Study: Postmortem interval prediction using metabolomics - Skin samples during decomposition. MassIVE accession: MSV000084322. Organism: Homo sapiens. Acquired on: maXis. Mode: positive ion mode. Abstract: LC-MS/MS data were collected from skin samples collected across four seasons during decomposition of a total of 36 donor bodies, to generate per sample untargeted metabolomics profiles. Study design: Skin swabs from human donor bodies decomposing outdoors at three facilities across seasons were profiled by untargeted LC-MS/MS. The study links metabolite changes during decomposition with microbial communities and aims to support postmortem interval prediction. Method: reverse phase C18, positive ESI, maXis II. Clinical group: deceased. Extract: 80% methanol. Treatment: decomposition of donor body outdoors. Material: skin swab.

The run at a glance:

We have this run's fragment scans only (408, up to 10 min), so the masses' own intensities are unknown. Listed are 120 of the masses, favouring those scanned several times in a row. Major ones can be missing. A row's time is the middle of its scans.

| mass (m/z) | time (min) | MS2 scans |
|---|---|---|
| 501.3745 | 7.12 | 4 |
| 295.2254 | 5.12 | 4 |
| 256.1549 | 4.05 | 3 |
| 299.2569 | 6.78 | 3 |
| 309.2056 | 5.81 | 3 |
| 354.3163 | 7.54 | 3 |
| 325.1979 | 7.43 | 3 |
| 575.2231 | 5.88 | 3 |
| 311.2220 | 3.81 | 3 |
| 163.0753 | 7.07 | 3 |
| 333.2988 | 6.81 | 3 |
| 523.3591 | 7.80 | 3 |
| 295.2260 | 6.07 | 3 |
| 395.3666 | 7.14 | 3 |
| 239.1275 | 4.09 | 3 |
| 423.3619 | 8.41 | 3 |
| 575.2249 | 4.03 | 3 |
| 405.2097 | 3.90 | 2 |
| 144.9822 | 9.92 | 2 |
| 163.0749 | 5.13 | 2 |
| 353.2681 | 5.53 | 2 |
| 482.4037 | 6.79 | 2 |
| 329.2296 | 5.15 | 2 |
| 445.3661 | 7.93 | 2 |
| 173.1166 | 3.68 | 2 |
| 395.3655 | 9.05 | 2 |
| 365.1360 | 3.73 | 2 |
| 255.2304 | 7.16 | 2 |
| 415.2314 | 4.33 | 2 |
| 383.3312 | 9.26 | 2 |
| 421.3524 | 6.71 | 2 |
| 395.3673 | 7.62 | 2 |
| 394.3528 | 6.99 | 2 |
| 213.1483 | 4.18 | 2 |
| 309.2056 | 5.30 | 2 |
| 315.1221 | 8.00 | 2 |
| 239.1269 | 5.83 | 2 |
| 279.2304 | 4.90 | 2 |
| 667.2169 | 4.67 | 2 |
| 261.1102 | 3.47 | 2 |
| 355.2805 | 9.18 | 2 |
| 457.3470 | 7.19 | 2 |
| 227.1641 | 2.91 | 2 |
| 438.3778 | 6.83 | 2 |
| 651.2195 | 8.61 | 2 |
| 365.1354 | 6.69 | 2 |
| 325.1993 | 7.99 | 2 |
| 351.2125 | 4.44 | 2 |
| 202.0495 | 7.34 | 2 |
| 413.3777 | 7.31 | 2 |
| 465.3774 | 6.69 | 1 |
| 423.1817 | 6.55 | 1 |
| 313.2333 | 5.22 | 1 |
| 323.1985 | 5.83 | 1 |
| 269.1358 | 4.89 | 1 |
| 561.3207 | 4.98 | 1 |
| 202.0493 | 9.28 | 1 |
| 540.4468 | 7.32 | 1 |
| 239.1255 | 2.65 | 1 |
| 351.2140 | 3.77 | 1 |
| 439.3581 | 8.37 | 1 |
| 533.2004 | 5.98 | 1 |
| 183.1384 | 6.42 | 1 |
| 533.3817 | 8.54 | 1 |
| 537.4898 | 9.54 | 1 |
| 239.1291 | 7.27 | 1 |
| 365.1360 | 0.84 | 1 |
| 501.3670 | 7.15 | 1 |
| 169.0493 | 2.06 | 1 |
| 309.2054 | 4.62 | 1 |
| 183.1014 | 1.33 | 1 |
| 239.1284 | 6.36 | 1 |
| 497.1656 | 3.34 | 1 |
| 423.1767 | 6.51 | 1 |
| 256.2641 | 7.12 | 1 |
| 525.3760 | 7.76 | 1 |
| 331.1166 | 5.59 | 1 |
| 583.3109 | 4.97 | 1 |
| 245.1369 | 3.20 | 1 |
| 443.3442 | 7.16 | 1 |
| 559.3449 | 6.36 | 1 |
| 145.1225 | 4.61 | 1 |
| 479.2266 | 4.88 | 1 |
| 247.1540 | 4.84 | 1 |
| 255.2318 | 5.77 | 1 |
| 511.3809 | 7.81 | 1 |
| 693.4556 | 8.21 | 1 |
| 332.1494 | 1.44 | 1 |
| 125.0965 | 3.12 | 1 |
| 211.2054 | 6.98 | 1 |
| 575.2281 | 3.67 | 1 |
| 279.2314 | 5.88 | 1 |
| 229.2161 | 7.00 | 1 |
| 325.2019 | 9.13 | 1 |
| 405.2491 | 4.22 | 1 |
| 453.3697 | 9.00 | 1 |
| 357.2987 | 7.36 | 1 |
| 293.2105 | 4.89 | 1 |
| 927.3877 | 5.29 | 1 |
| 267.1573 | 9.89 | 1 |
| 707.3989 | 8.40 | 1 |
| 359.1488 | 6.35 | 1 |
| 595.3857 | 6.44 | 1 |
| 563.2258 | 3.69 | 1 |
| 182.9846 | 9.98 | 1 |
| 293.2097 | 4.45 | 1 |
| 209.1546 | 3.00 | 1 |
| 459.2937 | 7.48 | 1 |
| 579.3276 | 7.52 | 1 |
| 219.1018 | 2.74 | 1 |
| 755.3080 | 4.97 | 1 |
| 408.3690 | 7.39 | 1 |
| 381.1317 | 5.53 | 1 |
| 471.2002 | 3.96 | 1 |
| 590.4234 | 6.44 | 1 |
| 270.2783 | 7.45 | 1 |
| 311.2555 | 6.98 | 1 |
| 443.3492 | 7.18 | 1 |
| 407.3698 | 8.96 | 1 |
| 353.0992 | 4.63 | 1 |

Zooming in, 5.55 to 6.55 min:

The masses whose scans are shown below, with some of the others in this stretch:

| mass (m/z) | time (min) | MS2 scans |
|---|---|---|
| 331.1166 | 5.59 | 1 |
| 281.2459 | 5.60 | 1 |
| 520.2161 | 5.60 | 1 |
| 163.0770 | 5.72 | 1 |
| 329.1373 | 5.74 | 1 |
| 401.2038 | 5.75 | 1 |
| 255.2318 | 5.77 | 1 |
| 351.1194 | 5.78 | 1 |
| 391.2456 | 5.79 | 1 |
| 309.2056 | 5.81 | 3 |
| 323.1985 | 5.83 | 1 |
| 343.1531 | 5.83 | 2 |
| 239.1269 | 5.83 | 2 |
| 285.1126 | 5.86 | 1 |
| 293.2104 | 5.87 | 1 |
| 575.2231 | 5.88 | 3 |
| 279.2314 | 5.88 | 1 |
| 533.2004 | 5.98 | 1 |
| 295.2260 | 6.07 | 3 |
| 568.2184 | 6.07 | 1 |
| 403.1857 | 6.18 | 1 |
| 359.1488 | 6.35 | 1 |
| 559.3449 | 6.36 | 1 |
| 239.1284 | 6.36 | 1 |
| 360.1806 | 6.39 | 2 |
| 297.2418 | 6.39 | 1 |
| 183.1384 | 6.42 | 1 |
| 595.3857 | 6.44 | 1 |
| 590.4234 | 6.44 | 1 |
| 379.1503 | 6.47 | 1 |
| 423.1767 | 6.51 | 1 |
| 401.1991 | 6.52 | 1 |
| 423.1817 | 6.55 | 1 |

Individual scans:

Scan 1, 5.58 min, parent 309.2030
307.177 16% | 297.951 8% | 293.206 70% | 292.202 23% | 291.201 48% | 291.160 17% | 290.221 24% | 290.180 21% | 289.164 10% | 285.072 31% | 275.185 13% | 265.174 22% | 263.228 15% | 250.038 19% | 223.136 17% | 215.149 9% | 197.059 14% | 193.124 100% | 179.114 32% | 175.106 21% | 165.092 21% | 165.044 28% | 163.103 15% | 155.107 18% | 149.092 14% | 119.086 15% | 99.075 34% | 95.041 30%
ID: Best ion formula, uncertain: C18H29O4+. This scan alone may not settle the call. Much of the strong signal is not assigned to this ion.

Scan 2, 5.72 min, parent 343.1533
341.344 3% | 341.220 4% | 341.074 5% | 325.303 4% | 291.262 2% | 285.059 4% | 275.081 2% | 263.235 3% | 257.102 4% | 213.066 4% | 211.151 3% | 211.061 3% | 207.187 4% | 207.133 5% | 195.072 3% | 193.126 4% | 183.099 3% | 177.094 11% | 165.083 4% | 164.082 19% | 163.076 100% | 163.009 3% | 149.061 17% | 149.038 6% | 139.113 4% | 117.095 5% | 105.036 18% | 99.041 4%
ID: [M+H]+ of C20H22O5; best candidate, uncertain: Di(propylene glycol) dibenzoate, CC(COCC(C)OC(=O)c1ccccc1)OC(=O)c1ccccc1. (p = 0.52).
Candidates for C20H22O5 [M+H]+, with the chance of each:
Di(propylene glycol) dibenzoate, CC(COCC(C)OC(=O)c1ccccc1)OC(=O)c1ccccc1: 52%
2-(2-benzoyloxypropoxy)propyl benzoate, CC(COC(=O)c1ccccc1)OCC(C)OC(=O)c1ccccc1: 5%
not listed: 43%
Peak formulas, by exact mass:
163.076 C10H11O2+
149.061 C9H9O2+
139.113 C9H15O+

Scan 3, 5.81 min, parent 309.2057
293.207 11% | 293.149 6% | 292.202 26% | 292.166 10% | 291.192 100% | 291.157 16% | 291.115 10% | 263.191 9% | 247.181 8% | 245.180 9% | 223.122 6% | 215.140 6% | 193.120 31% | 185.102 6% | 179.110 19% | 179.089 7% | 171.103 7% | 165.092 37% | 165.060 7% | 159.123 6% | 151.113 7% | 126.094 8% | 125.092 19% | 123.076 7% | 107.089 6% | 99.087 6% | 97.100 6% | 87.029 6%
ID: Best ion formula, uncertain: C18H29O4+. This scan alone may not settle the call.

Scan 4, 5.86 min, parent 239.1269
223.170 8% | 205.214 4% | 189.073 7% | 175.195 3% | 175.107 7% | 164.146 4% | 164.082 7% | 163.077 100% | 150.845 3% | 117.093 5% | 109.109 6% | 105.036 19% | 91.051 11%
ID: Likely formula C13H18O4 ([M+H]+, ion C13H19O4+). (p = 0.93). Likely class: Benzene and substituted derivatives. This scan alone may not settle the call.
Candidates for C13H18O4 [M+H]+, with the chance of each:
1-(2-hydroxypropoxy)propan-2-yl benzoate, CC(O)COCC(C)OC(=O)c1ccccc1: 17%
1-(1-hydroxypropan-2-yloxy)propan-2-yl benzoate, CC(CO)OCC(C)OC(=O)c1ccccc1: 8%
2-(2-hydroxypropoxy)propyl benzoate, CC(O)COC(C)COC(=O)c1ccccc1: 8%
3-(3-hydroxypropoxy)propyl benzoate, O=C(OCCCOCCCO)c1ccccc1: 5%
2-(1-hydroxypropan-2-yloxy)propyl benzoate, CC(CO)OC(C)COC(=O)c1ccccc1: 4%
not listed: 58%
Peak formulas, by exact mass:
163.077 C10H11O2+

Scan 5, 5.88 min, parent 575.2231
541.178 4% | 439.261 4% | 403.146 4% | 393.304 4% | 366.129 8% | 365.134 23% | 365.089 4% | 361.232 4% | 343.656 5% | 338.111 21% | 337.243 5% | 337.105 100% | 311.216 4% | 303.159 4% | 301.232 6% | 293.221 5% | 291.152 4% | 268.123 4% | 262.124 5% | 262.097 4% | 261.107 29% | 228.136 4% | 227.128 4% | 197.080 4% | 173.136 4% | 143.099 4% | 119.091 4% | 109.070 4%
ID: Likely formula C31H36O9 ([M+Na]+, ion C31H36NaO9+). This scan alone may not settle the call. (p = 0.72).
Peak formulas, by exact mass:
365.134 C20H22NaO5+

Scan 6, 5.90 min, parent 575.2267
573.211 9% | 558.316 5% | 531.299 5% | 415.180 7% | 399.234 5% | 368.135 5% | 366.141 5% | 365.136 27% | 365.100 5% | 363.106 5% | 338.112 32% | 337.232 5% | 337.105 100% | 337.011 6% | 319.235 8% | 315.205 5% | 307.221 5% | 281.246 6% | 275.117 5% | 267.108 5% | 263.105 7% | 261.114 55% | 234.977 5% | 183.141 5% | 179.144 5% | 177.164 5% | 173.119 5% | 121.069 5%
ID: Best ion formula, uncertain: C31H36NaO9+. This scan alone may not settle the call. (p = 0.73).
Peak formulas, by exact mass:
415.180 C23H27O7+
399.234 C28H31O2+
267.108 C10H19O8+
261.114 C15H17O4+
179.144 C12H19O+
177.164 C13H21+
173.119 C9H17O3+

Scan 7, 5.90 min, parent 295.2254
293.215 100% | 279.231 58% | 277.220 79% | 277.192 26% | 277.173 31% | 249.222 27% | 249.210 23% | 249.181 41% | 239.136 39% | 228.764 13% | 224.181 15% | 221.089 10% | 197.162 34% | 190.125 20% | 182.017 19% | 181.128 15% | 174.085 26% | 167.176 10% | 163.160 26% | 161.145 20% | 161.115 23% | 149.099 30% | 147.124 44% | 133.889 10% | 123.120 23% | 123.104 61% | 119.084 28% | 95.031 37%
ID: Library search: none. Formula: undetermined. Precursor loses CH2O2 to 249.222. By mass alone: 147.124 C5H15N4O+.

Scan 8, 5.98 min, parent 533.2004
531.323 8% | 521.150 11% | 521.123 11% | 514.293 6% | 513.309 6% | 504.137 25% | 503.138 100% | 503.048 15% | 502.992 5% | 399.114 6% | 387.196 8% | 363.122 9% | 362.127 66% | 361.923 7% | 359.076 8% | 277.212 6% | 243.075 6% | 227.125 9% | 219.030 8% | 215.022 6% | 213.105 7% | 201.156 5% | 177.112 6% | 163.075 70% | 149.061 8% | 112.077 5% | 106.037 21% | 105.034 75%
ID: The ion is C26H26FN8O4+. (p = 0.94). Likely class: Benzene and substituted derivatives. This scan alone may not settle the call.
Peak formulas, by exact mass:
112.077 C6H10NO+

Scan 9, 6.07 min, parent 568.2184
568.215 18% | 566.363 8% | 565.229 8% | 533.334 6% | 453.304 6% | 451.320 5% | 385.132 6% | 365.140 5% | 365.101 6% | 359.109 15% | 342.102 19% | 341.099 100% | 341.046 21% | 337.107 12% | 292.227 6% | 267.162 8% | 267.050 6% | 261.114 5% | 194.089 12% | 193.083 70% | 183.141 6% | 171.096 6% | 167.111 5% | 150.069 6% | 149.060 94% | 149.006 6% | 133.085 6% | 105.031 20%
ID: Likely formula C30H30O10 ([M+NH4]+, ion C30H34NO10+). (p = 0.90).
Candidates for C30H30O10 [M+NH4]+, with the chance of each:
O=C(OCCOCCOC(=O)c1ccccc1C(=O)OCCOCCOC(=O)c1ccccc1)c1ccccc1 (in silico): 15%
O=C(OCCOCCOC(=O)c1ccc(C(=O)OCCOCCOC(=O)c2ccccc2)cc1)c1ccccc1 (in silico): 4%
not listed: 81%
Peak formulas, by exact mass:
568.215 precursor
365.140 C22H21O5+
365.101 C21H17O6+
359.109 C19H19O7+
341.099 C19H17O6+
337.107 C20H17O5+
267.050 C12H11O7+
261.114 C15H17O4+
149.060 C9H9O2+
133.085 C6H13O3+

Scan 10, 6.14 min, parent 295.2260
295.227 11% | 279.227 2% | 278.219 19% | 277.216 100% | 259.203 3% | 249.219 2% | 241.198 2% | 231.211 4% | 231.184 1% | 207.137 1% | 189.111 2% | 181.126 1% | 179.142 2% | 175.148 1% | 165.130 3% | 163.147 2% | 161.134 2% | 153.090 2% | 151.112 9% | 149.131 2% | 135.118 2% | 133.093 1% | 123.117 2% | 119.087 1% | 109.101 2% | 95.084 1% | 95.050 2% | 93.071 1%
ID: Probably FA 18:3;O, C18H30O3, as [M+H]+. (p = 0.74).
Peak formulas, by exact mass:
295.227 precursor
277.216 C18H29O2+
151.112 C10H15O+

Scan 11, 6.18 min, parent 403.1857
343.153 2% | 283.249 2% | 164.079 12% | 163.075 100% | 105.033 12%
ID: Best ion formula, uncertain: C21H27N2O6+. (p = 0.73).
Peak formulas, by exact mass:
163.075 C10H11O2+
105.033 C7H5O+

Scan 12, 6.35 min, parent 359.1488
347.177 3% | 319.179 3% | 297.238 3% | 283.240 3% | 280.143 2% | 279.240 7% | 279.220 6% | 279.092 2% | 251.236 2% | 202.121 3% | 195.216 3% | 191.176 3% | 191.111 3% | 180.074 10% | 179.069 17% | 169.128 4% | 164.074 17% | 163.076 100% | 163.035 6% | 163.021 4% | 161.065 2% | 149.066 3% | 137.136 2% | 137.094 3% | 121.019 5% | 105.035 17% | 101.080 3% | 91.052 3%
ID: Likely formula C20H22O6 ([M+H]+, ion C20H23O6+). This scan alone may not settle the call. (p = 0.82).
Peak formulas, by exact mass:
179.069 C10H11O3+
163.076 C10H11O2+
105.035 C7H5O+

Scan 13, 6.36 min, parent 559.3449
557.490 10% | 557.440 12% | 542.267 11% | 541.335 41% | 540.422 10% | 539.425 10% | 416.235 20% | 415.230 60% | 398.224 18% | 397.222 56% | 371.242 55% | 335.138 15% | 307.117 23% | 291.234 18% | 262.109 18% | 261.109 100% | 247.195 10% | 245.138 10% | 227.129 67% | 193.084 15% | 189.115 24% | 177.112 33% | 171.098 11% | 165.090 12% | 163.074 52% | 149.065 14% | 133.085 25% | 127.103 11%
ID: Best ion formula, uncertain: C29H51O10+. This scan alone may not settle the call. (p = 0.81).
Peak formulas, by exact mass:
541.335 C29H49O9+
415.230 C21H35O8+
397.222 C21H33O7+
371.242 C20H35O6+
307.117 C16H19O6+
291.234 C19H31O2+
245.138 C12H21O5+
227.129 C12H19O4+
193.084 C11H13O3+
177.112 C8H17O4+
165.090 C10H13O2+
163.074 C10H11O2+
133.085 C6H13O3+

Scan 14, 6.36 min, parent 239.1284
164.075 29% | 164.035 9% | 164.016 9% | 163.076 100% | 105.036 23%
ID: Likely formula C13H18O4 ([M+H]+, ion C13H19O4+). (p = 0.92). Likely class: Benzene and substituted derivatives. This scan alone may not settle the call.
Candidates for C13H18O4 [M+H]+, with the chance of each:
1-(2-hydroxypropoxy)propan-2-yl benzoate, CC(O)COCC(C)OC(=O)c1ccccc1: 17%
1-(1-hydroxypropan-2-yloxy)propan-2-yl benzoate, CC(CO)OCC(C)OC(=O)c1ccccc1: 8%
2-(2-hydroxypropoxy)propyl benzoate, CC(O)COC(C)COC(=O)c1ccccc1: 8%
3-(3-hydroxypropoxy)propyl benzoate, O=C(OCCCOCCCO)c1ccccc1: 5%
2-(1-hydroxypropan-2-yloxy)propyl benzoate, CC(CO)OC(C)COC(=O)c1ccccc1: 4%
not listed: 58%
Peak formulas, by exact mass:
163.076 C10H11O2+

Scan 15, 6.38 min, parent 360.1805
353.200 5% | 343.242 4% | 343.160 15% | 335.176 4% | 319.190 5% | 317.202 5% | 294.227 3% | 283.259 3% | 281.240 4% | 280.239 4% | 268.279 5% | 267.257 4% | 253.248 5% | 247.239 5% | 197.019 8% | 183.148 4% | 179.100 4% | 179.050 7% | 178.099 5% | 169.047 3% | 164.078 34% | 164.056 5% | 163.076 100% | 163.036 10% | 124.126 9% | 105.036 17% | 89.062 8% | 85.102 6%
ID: Best ion formula, uncertain: C20H26NO5+. (p = 0.84).
Peak formulas, by exact mass:
179.050 C13H7O+
164.056 C5H10NO5+
163.076 C10H11O2+
85.102 C6H13+

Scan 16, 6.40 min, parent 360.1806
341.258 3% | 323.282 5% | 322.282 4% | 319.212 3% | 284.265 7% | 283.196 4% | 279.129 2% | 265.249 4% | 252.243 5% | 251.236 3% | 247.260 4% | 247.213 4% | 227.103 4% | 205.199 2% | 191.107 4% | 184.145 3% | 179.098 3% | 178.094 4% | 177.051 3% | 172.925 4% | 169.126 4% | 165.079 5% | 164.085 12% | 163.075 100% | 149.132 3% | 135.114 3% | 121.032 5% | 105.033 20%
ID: Best ion formula, uncertain: C20H26NO5+. (p = 0.82).
Peak formulas, by exact mass:
163.075 C10H11O2+
105.033 C7H5O+

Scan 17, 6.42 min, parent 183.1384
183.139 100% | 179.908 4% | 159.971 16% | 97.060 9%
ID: Best ion formula, uncertain: C11H19O2+. This scan alone may not settle the call.

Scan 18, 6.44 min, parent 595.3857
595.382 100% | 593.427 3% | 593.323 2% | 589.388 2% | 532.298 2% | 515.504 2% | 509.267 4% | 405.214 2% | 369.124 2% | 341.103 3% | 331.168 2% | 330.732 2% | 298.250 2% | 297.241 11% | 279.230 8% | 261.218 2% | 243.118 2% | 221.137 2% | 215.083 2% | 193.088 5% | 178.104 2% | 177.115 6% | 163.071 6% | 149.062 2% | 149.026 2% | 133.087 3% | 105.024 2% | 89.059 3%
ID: Best ion formula, uncertain: C31H56NaO9+. Another ion of the same compound would help confirm this. (p = 0.58).
Peak formulas, by exact mass:
595.382 precursor
509.267 C25H42NaO9+
261.218 C16H30NaO+
193.088 C11H13O3+

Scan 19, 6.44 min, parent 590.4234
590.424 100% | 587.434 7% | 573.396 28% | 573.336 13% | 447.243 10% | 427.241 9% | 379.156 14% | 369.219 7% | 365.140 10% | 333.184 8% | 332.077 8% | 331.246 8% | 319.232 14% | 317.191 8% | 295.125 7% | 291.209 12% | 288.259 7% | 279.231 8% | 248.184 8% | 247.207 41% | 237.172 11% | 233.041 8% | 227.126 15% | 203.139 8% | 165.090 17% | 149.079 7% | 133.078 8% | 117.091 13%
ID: Best ion formula, uncertain: C31H60NO9+. This scan alone may not settle the call. (p = 0.72).
Peak formulas, by exact mass:
590.424 precursor
573.396 C31H57O9+
331.246 C18H35O5+
317.191 C23H25O+
291.209 C22H27+
279.231 C18H31O2+
248.184 C12H26NO4+
247.207 C17H27O+
227.126 C12H19O4+
165.090 C10H13O2+
117.091 C6H13O2+

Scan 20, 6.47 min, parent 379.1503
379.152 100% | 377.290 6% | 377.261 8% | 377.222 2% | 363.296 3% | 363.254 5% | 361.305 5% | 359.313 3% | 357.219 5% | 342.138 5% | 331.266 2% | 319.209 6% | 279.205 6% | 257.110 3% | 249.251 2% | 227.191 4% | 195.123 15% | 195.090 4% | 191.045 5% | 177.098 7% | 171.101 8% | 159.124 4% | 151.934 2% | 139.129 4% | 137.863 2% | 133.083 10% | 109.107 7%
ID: The ion is C21H24NaO5+. Another ion of the same compound would help confirm this.

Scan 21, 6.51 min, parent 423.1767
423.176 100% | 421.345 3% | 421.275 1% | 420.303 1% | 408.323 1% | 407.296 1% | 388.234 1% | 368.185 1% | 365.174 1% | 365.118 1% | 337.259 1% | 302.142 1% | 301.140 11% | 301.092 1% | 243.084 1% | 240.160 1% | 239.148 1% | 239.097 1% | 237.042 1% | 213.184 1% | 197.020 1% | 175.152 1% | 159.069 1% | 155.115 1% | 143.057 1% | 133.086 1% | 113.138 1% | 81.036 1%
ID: Likely formula C23H28O6 ([M+Na]+, ion C23H28NaO6+). (p = 0.85). Likely class: Benzene and substituted derivatives. This scan alone may not settle the call.
Candidates for C23H28O6 [M+Na]+, with the chance of each:
2-[2-(2-benzoyloxypropoxy)propoxy]propyl benzoate, CC(COC(=O)c1ccccc1)OCC(C)OCC(C)OC(=O)c1ccccc1: 23%
[1-benzoyloxy-1-hydroxy-2-(1-hydroxypropyl)hexyl] benzoate, CCCCC(C(O)CC)C(O)(OC(=O)c1ccccc1)OC(=O)c1ccccc1: 4%
(1-benzoyloxy-4-ethyl-3,5-dihydroxyheptyl) benzoate, CCC(O)C(CC)C(O)CC(OC(=O)c1ccccc1)OC(=O)c1ccccc1: 4%
3-[3-(3-benzoyloxypropoxy)propoxy]propyl benzoate, O=C(OCCCOCCCOCCCOC(=O)c1ccccc1)c1ccccc1: 4%
(1-benzoyloxy-3,5-dihydroxy-2,4-dimethylheptyl) benzoate, CCC(O)C(C)C(O)C(C)C(OC(=O)c1ccccc1)OC(=O)c1ccccc1: 4%
not listed: 61%
Peak formulas, by exact mass:
423.176 precursor
301.140 C16H22NaO4+
197.020 C10H6NaO3+

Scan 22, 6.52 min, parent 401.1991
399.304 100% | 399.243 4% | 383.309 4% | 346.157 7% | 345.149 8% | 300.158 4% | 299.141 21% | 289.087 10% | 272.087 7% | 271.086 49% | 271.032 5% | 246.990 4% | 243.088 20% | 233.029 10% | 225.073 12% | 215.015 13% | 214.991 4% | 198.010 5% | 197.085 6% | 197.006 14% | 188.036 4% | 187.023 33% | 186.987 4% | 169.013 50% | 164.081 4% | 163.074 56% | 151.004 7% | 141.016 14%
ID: Best ion formula, uncertain: C23H29O6+. This scan alone may not settle the call. (p = 0.68).
Peak formulas, by exact mass:
299.141 C22H19O+
243.088 C11H15O6+
197.006 C8H5O6+
187.023 C7H7O6+
169.013 C7H5O5+
163.074 C10H11O2+

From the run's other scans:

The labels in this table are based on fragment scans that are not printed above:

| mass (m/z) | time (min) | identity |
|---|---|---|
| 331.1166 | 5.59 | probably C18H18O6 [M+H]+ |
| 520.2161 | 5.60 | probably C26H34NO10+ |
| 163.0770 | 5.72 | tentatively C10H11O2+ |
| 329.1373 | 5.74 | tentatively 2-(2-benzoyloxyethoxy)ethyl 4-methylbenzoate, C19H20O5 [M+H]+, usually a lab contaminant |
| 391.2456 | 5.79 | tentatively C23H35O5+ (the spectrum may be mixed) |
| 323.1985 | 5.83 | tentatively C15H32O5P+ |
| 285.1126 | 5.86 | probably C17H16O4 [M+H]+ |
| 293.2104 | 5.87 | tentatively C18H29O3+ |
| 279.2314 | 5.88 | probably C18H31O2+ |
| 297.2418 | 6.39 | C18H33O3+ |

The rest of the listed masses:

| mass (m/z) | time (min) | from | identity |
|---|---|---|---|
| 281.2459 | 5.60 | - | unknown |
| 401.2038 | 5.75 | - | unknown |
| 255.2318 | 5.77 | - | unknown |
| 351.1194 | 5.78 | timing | probably [M+Na]+ of the molecule that gives 329.1373 (tentatively 2-(2-benzoyloxyethoxy)ethyl 4-methylbenzoate), usually a lab contaminant |
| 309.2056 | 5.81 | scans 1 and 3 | tentatively C18H29O4+ (the spectrum may be mixed) |
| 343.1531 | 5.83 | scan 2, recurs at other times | tentatively Di(propylene glycol) dibenzoate, C20H22O5 [M+H]+, usually a lab contaminant (perhaps background, or a peak's tail) |
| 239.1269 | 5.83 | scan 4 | probably C13H18O4 [M+H]+ |
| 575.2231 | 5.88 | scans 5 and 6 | probably C31H36O9 [M+Na]+ |
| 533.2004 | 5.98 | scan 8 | probably C26H26FN8O4+ |
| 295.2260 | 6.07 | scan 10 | likely FA 18:3;O, C18H30O3 [M+H]+ |
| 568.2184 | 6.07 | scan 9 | probably C30H30O10 [M+NH4]+ |
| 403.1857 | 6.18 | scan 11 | tentatively C21H27N2O6+ |
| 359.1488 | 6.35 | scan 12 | probably C20H22O6 [M+H]+ |
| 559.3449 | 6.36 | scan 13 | tentatively C29H51O10+ |
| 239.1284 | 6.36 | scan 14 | probably C13H18O4 [M+H]+ |
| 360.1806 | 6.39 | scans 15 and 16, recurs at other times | tentatively C20H26NO5+ (perhaps background, or a peak's tail) |
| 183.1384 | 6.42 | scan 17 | tentatively C11H19O2+ |
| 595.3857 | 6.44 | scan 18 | tentatively C31H56NaO9+ |
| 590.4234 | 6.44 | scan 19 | tentatively C31H60NO9+ |
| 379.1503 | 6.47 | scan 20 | probably C21H24NaO5+ |
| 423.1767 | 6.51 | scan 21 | probably C23H28O6 [M+Na]+ |
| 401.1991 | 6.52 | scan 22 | tentatively C23H29O6+ |
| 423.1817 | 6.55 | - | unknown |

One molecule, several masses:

- At 5.74 min, 2 masses probably come from one molecule, tentatively 2-(2-benzoyloxyethoxy)ethyl 4-methylbenzoate (C19H20O5), usually a lab contaminant: 329.1373 [M+H]+ and 351.1194 [M+Na]+.